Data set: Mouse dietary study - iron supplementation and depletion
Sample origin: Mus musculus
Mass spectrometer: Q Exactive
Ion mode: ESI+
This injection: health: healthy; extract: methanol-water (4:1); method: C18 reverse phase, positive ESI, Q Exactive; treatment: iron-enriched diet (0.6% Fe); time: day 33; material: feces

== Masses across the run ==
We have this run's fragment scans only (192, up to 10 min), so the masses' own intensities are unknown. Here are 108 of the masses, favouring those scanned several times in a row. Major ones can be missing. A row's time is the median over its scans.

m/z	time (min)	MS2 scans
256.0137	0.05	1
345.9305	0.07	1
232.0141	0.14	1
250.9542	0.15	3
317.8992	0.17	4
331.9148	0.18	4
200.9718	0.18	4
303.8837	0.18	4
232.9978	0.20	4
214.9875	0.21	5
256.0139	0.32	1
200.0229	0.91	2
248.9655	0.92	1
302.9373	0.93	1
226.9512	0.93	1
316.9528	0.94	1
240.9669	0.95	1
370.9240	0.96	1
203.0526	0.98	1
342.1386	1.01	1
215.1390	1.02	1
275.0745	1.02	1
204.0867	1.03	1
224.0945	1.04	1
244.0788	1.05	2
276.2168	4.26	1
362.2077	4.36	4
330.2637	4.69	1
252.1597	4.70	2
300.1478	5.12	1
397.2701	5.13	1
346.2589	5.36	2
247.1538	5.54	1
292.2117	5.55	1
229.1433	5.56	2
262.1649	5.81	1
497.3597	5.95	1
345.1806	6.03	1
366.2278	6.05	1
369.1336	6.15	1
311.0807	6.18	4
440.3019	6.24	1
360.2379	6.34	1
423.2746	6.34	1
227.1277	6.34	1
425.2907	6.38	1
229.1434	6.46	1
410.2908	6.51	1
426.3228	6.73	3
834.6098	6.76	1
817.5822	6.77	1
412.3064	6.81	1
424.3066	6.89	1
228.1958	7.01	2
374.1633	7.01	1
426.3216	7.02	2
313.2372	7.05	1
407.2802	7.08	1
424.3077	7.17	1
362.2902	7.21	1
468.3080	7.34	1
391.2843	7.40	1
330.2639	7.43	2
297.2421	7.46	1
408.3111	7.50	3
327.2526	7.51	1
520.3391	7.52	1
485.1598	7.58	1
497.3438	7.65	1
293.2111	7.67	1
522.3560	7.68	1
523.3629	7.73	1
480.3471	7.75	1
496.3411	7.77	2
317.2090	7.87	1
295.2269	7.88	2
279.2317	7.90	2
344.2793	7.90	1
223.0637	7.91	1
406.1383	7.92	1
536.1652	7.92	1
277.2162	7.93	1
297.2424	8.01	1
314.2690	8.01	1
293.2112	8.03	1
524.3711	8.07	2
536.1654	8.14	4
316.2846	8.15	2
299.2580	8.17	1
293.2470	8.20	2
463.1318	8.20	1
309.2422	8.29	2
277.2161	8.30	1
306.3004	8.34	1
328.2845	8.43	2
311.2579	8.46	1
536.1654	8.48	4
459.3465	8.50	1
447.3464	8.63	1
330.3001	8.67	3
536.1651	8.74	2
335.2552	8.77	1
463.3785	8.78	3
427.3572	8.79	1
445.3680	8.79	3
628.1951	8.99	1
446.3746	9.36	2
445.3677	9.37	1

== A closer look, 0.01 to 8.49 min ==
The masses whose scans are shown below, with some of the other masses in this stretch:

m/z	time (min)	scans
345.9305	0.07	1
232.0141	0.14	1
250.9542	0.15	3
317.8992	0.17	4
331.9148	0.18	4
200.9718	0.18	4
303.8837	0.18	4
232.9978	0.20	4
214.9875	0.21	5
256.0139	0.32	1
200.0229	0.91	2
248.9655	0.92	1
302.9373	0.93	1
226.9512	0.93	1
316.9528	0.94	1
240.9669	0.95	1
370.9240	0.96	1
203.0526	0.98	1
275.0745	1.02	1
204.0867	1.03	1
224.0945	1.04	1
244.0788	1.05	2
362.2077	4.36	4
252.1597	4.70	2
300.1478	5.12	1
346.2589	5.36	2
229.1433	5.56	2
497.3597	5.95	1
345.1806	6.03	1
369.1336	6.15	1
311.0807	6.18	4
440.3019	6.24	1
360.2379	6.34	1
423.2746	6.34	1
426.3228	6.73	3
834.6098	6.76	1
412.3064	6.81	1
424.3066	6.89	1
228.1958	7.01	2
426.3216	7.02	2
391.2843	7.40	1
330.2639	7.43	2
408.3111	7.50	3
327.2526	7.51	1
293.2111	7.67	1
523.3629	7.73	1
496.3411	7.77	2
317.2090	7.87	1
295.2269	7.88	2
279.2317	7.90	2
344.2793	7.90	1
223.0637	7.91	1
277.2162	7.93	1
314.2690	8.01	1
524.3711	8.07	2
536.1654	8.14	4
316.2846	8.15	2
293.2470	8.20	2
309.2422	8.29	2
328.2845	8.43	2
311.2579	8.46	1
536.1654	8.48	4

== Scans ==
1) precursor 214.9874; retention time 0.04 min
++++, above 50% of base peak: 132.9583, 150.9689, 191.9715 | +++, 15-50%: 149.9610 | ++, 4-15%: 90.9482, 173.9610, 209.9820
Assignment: Reads as inorganic or metal-containing ion. (p = 0.80)

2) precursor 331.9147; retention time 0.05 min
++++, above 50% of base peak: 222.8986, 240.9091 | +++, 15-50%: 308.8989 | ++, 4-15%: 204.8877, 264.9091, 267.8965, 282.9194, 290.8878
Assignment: Reads as inorganic or metal-containing ion. (p = 0.80)

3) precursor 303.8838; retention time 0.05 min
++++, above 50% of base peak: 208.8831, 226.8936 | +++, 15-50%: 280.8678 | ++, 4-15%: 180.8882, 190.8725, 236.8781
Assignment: Reads as inorganic or metal-containing ion. (p = 0.80)

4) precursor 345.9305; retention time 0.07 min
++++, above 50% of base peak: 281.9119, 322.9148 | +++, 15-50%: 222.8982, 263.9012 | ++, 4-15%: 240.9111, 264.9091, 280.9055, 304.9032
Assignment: Reads as inorganic or metal-containing ion. (p = 0.80)

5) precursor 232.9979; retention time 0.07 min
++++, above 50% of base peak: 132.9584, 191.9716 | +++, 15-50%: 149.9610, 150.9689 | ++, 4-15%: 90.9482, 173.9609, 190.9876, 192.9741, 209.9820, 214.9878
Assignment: Reads as inorganic or metal-containing ion. (p = 0.80)

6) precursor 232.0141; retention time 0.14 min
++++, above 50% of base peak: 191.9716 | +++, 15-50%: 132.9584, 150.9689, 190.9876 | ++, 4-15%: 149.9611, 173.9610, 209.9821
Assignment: Reads as inorganic or metal-containing ion. (p = 0.80)

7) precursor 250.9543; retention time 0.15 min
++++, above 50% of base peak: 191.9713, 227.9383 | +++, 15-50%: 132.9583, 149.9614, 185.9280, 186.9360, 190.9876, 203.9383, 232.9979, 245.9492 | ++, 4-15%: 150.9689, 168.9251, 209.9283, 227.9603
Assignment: Reads as inorganic or metal-containing ion. (p = 0.80)

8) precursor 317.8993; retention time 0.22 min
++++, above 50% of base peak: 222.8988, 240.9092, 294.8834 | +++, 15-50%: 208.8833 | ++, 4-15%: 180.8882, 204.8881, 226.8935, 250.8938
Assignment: Reads as inorganic or metal-containing ion. (p = 0.80)

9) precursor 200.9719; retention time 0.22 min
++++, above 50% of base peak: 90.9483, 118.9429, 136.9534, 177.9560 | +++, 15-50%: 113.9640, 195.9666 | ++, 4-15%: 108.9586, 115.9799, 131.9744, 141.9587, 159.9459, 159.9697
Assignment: Reads as inorganic or metal-containing ion. (p = 0.80)

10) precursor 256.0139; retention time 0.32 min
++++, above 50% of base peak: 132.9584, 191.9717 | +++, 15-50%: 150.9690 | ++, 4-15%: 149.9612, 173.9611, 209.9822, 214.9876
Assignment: Reads as inorganic or metal-containing ion. (p = 0.80)

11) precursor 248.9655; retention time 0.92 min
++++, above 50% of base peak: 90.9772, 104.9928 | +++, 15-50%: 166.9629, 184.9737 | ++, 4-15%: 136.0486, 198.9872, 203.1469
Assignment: Reads as inorganic or metal-containing ion. (p = 0.80)

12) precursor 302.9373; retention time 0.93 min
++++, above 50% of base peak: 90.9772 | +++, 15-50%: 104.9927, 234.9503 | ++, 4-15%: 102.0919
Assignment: Reads as inorganic or metal-containing ion. (p = 0.80)

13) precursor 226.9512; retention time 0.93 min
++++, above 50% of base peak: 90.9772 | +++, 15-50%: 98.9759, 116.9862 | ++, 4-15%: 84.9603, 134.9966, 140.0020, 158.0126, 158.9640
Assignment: Reads as salt cluster ion. (p = 0.95)

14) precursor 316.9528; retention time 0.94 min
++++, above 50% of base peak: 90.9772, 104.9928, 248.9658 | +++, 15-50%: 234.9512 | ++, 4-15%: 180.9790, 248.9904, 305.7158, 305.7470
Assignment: Reads as inorganic or metal-containing ion. (p = 0.80)

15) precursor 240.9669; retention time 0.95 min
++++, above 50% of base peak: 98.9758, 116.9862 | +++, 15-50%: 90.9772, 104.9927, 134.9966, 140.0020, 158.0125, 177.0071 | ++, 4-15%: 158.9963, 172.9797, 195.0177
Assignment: Likely salt cluster ion: C4H5O6Na4+. (p = 0.97)

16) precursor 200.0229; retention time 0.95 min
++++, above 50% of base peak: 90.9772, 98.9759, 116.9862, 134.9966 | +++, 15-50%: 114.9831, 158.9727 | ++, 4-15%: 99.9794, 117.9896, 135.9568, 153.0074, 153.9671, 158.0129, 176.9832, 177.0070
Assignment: Reads as inorganic or metal-containing ion. (p = 0.80)

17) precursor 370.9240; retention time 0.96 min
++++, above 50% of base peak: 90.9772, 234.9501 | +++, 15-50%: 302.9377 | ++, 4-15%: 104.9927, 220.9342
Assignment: Reads as inorganic or metal-containing ion. (p = 0.65)

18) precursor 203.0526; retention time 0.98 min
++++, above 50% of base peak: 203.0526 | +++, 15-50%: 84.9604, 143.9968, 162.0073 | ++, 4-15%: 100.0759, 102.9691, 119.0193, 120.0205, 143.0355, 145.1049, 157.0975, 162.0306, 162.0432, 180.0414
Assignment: Best ion formula, uncertain: C6H12NaO6+. This scan alone may not settle the call.

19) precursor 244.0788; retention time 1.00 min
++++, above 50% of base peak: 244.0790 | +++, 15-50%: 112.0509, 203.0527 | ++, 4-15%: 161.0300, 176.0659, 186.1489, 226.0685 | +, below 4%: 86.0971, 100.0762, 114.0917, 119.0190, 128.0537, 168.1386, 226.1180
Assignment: C8H15NNaO6+; most likely C8H15NO6 as [M+Na]+. No structure assigned. This scan alone may not settle the call. (p = 0.90).
Annotated peaks: m/z 86.0971 C5H12N+ loss of C3H3NaO6; m/z 100.0762 C5H10NO+ loss of C3H5NaO5; m/z 114.0917 C6H12NO+ loss of C2H3NaO5; m/z 203.0527 C6H12NaO6+ loss of C2H3N; m/z 226.0685 C8H13NNaO5+ loss of H2O; m/z 244.0790 C8H15NNaO6+ (precursor)
Candidates for C8H15NO6 [M+Na]+, with the chance of each: 16% N-Acetyl-D-Mannosamine, CC(=O)NC(C=O)C(O)C(O)C(O)CO; 9% N-acetylglucosamine, CC(=O)NC1C(O)OC(CO)C(O)C1O; 75% something else

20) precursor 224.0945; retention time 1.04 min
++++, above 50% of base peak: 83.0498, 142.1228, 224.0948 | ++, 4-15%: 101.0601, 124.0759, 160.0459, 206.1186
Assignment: Fragments with one fitting formula: 142.1228 C8H16NO+. Formula candidates: C8H18NO4S+ 0.49. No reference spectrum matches.

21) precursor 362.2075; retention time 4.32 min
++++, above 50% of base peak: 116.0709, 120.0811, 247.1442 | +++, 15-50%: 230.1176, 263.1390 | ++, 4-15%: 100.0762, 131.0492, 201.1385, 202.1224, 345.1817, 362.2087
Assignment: [M+H]+ of C19H27N3O4; a weak lead is Val-Phe-Pro, CC(C)C(N)C(=O)NC(Cc1ccccc1)C(=O)N1CCCC1C(=O)O or something close to it. (p = 0.52). Likely class: Carboxylic acids and derivatives.
Annotated peaks: m/z 100.0762 C5H10NO+; m/z 116.0709 C5H10NO2+; m/z 120.0811 C8H10N+; m/z 131.0492 C9H7O+; m/z 201.1385 C13H17N2+ loss of C6H11NO4; m/z 202.1224 C13H16NO+ loss of C6H12N2O3; m/z 230.1176 C14H16NO2+ loss of C5H12N2O2; m/z 247.1442 C14H19N2O2+ loss of C5H9NO2; m/z 263.1390 C14H19N2O3+ loss of C5H9NO; m/z 345.1817 C19H25N2O4+ loss of NH3; m/z 362.2087 C19H28N3O4+ (precursor)

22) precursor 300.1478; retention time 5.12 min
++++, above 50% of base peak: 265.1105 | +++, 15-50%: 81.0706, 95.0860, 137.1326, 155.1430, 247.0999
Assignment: Best ion formula, uncertain: C11H26NO6S+. (p = 0.73).
Annotated peaks: m/z 81.0706 C6H9+; m/z 95.0860 C7H11+; m/z 137.1326 C10H17+; m/z 155.1430 C10H19O+; m/z 247.0999 C11H19O4S+ loss of 2 H2O + NH3; m/z 265.1105 C11H21O5S+ loss of H2O + NH3

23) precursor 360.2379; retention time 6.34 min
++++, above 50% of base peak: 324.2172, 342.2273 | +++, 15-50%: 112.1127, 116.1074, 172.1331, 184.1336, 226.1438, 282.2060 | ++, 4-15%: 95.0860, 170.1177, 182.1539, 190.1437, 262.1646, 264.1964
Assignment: C18H34NO6+ fits the precursor's mass; [M+H]+ of C18H33NO6. Structure not assigned.
Annotated peaks: m/z 95.0860 C7H11+; m/z 112.1127 C7H14N+; m/z 116.1074 C6H14NO+; m/z 170.1177 C9H16NO2+ loss of C9H18O4; m/z 172.1331 C9H18NO2+ loss of C9H16O4; m/z 182.1539 C11H20NO+ loss of C7H14O5; m/z 184.1336 C10H18NO2+ loss of C8H16O4; m/z 190.1437 C9H20NO3+ loss of C9H14O3; m/z 226.1438 C12H20NO3+ loss of C6H14O3; m/z 262.1646 C12H24NO5+ loss of C6H10O; m/z 264.1964 C16H26NO2+; m/z 282.2060 C16H28NO3+ loss of C2H6O3; m/z 324.2172 C18H30NO4+ loss of 2 H2O; m/z 342.2273 C18H32NO5+ loss of H2O

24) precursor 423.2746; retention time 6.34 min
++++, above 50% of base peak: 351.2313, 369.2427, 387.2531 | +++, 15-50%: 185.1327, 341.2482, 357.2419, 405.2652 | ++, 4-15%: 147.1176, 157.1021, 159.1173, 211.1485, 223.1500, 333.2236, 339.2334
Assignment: Level 3: related to the [M+H]+ ion of 3a-7,12-diketo-cholanic-acid, CC(CCC(=O)O)C1CCC2C3C(=O)CC4CC(O)CCC4(C)C3CC(=O)C12C, with +H2O (+18.0106 Da). That gives C24H39O6+. Treat the relationship as a lead only.
Annotated peaks: m/z 147.1176 C11H15+; m/z 157.1021 C12H13+; m/z 159.1173 C12H15+; m/z 185.1327 C14H17+; m/z 211.1485 C16H19+; m/z 341.2482 C23H33O2+; m/z 351.2313 C24H31O2+; m/z 369.2427 C24H33O3+ loss of 3 H2O; m/z 387.2531 C24H35O4+ loss of 2 H2O; m/z 405.2652 C24H37O5+ loss of H2O

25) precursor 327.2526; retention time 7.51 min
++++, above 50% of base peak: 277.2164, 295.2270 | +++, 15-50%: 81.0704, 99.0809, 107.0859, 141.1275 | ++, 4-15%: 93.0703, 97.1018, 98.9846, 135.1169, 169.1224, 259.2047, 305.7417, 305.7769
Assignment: C19H35O4+; most likely C19H34O4 as [M+H]+. No structure assigned. (p = 0.92). Likely class: Fatty Acyls.
Annotated peaks: m/z 81.0704 C6H9+; m/z 93.0703 C7H9+; m/z 97.1018 C7H13+; m/z 99.0809 C6H11O+; m/z 107.0859 C8H11+; m/z 135.1169 C10H15+ loss of C9H20O4; m/z 141.1275 C9H17O+ loss of C10H18O3; m/z 169.1224 C10H17O2+ loss of C9H18O2; m/z 277.2164 C18H29O2+; m/z 295.2270 C18H31O3+ loss of CH4O
Candidates for C19H34O4 [M+H]+, with the chance of each: 22% methyl 9,12-dioxooctadecanoate, CCCCCCC(=O)CCC(=O)CCCCCCCC(=O)OC; 3% methyl 8,11-dioxooctadecanoate, CCCCCCCC(=O)CCC(=O)CCCCCCC(=O)OC; 75% something else

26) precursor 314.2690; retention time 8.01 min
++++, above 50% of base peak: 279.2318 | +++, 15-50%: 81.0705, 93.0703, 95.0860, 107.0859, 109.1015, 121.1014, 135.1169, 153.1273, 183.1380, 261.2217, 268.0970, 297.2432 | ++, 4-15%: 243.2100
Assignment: Ion formula C18H36NO3+; adduct and structure open. (p = 1.00).
Annotated peaks: m/z 81.0705 C6H9+; m/z 93.0703 C7H9+; m/z 95.0860 C7H11+; m/z 107.0859 C8H11+; m/z 109.1015 C8H13+; m/z 121.1014 C9H13+; m/z 135.1169 C10H15+; m/z 153.1273 C10H17O+ loss of C8H19NO2; m/z 183.1380 C11H19O2+ loss of C7H17NO; m/z 261.2217 C18H29O+ loss of 2 H2O + NH3; m/z 279.2318 C18H31O2+ loss of H2O + NH3; m/z 297.2432 C18H33O3+ loss of NH3

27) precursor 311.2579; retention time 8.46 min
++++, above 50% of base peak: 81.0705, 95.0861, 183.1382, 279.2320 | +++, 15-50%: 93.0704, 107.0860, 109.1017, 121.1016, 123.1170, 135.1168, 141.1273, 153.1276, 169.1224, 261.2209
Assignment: Ion formula C19H35O3+; adduct and structure open. (p = 1.00). Likely class: Fatty Acyls.
Annotated peaks: m/z 81.0705 C6H9+; m/z 93.0704 C7H9+; m/z 95.0861 C7H11+; m/z 107.0860 C8H11+; m/z 109.1017 C8H13+; m/z 121.1016 C9H13+ loss of C10H22O3; m/z 123.1170 C9H15+ loss of C10H20O3; m/z 135.1168 C10H15+ loss of C9H20O3; m/z 141.1273 C9H17O+ loss of C10H18O2; m/z 153.1276 C10H17O+ loss of C9H18O2; m/z 169.1224 C10H17O2+ loss of C9H18O; m/z 183.1382 C11H19O2+ loss of C8H16O; m/z 261.2209 C18H29O+; m/z 279.2320 C18H31O2+ loss of CH4O

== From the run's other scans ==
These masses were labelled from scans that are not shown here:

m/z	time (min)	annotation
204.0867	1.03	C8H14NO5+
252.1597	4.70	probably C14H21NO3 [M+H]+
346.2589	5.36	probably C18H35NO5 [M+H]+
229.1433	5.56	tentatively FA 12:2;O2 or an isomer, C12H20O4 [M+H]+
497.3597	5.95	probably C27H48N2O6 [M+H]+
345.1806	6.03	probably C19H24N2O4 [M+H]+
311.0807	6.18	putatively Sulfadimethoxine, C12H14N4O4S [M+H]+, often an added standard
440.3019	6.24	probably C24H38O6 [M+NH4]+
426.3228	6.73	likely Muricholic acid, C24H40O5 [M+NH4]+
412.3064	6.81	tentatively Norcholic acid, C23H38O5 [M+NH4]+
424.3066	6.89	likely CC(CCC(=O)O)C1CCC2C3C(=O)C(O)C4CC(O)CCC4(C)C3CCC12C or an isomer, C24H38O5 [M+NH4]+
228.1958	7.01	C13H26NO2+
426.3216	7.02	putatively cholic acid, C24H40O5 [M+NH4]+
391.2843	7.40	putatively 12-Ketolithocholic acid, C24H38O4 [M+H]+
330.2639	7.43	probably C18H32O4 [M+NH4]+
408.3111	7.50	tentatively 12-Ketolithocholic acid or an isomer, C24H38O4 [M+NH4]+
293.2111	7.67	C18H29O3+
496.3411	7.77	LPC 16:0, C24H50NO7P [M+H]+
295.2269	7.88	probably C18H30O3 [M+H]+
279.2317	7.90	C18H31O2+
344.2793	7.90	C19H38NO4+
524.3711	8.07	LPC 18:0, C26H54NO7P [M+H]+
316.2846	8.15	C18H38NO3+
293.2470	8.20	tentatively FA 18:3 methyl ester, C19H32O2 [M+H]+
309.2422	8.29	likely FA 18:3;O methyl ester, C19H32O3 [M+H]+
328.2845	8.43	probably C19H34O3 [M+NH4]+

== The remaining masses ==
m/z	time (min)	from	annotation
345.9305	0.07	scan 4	probably an inorganic or metal-containing ion
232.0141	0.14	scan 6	probably an inorganic or metal-containing ion
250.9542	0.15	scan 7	probably an inorganic or metal-containing ion
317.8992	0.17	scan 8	probably an inorganic or metal-containing ion
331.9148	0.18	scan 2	probably an inorganic or metal-containing ion
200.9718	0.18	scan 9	probably an inorganic or metal-containing ion
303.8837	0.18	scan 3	probably an inorganic or metal-containing ion
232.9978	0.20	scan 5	probably an inorganic or metal-containing ion
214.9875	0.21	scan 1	probably an inorganic or metal-containing ion
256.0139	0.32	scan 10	probably an inorganic or metal-containing ion
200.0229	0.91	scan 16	probably an inorganic or metal-containing ion
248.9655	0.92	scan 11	probably an inorganic or metal-containing ion
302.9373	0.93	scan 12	probably an inorganic or metal-containing ion
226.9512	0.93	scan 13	probably a salt cluster ion
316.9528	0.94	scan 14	probably an inorganic or metal-containing ion
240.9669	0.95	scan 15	probably a salt cluster ion
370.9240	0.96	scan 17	probably an inorganic or metal-containing ion
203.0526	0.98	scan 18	tentatively C6H12NaO6+
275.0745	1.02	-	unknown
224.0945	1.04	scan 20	unknown
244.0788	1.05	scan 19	probably C8H15NO6 [M+Na]+
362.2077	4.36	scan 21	tentatively Val-Phe-Pro or an isomer, C19H27N3O4 [M+H]+
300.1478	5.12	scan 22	tentatively C11H26NO6S+
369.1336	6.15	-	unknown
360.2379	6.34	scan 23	probably C18H33NO6 [M+H]+
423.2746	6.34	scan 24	C24H39O6+
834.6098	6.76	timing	probably [2M+NH4]+ of the molecule that gives 426.3228 (likely Muricholic acid)
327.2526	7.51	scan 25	probably C19H34O4 [M+H]+
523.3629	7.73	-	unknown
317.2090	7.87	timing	probably [M+Na]+ of the molecule that gives 295.2269 (C18H30O3)
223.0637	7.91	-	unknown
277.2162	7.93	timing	probably [M+H-H2O]+ of the molecule that gives 295.2269 (C18H30O3)
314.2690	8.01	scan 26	C18H36NO3+
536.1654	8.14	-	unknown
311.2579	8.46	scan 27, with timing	probably [M+H]+ of the molecule that gives 328.2845 (C19H34O3)
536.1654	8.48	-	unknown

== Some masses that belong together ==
- At 6.73 min, 2 masses probably come from one molecule, likely Muricholic acid (C24H40O5): 426.3228 [M+NH4]+ and 834.6098 [2M+NH4]+.
- At 7.88 min, 3 masses probably come from one molecule, C18H30O3: 295.2269 [M+H]+, 317.2090 [M+Na]+ and 277.2162 [M+H-H2O]+.
- At 8.43 min, 2 masses probably come from one molecule, C19H34O3: 328.2845 [M+NH4]+ and 311.2579 [M+H]+.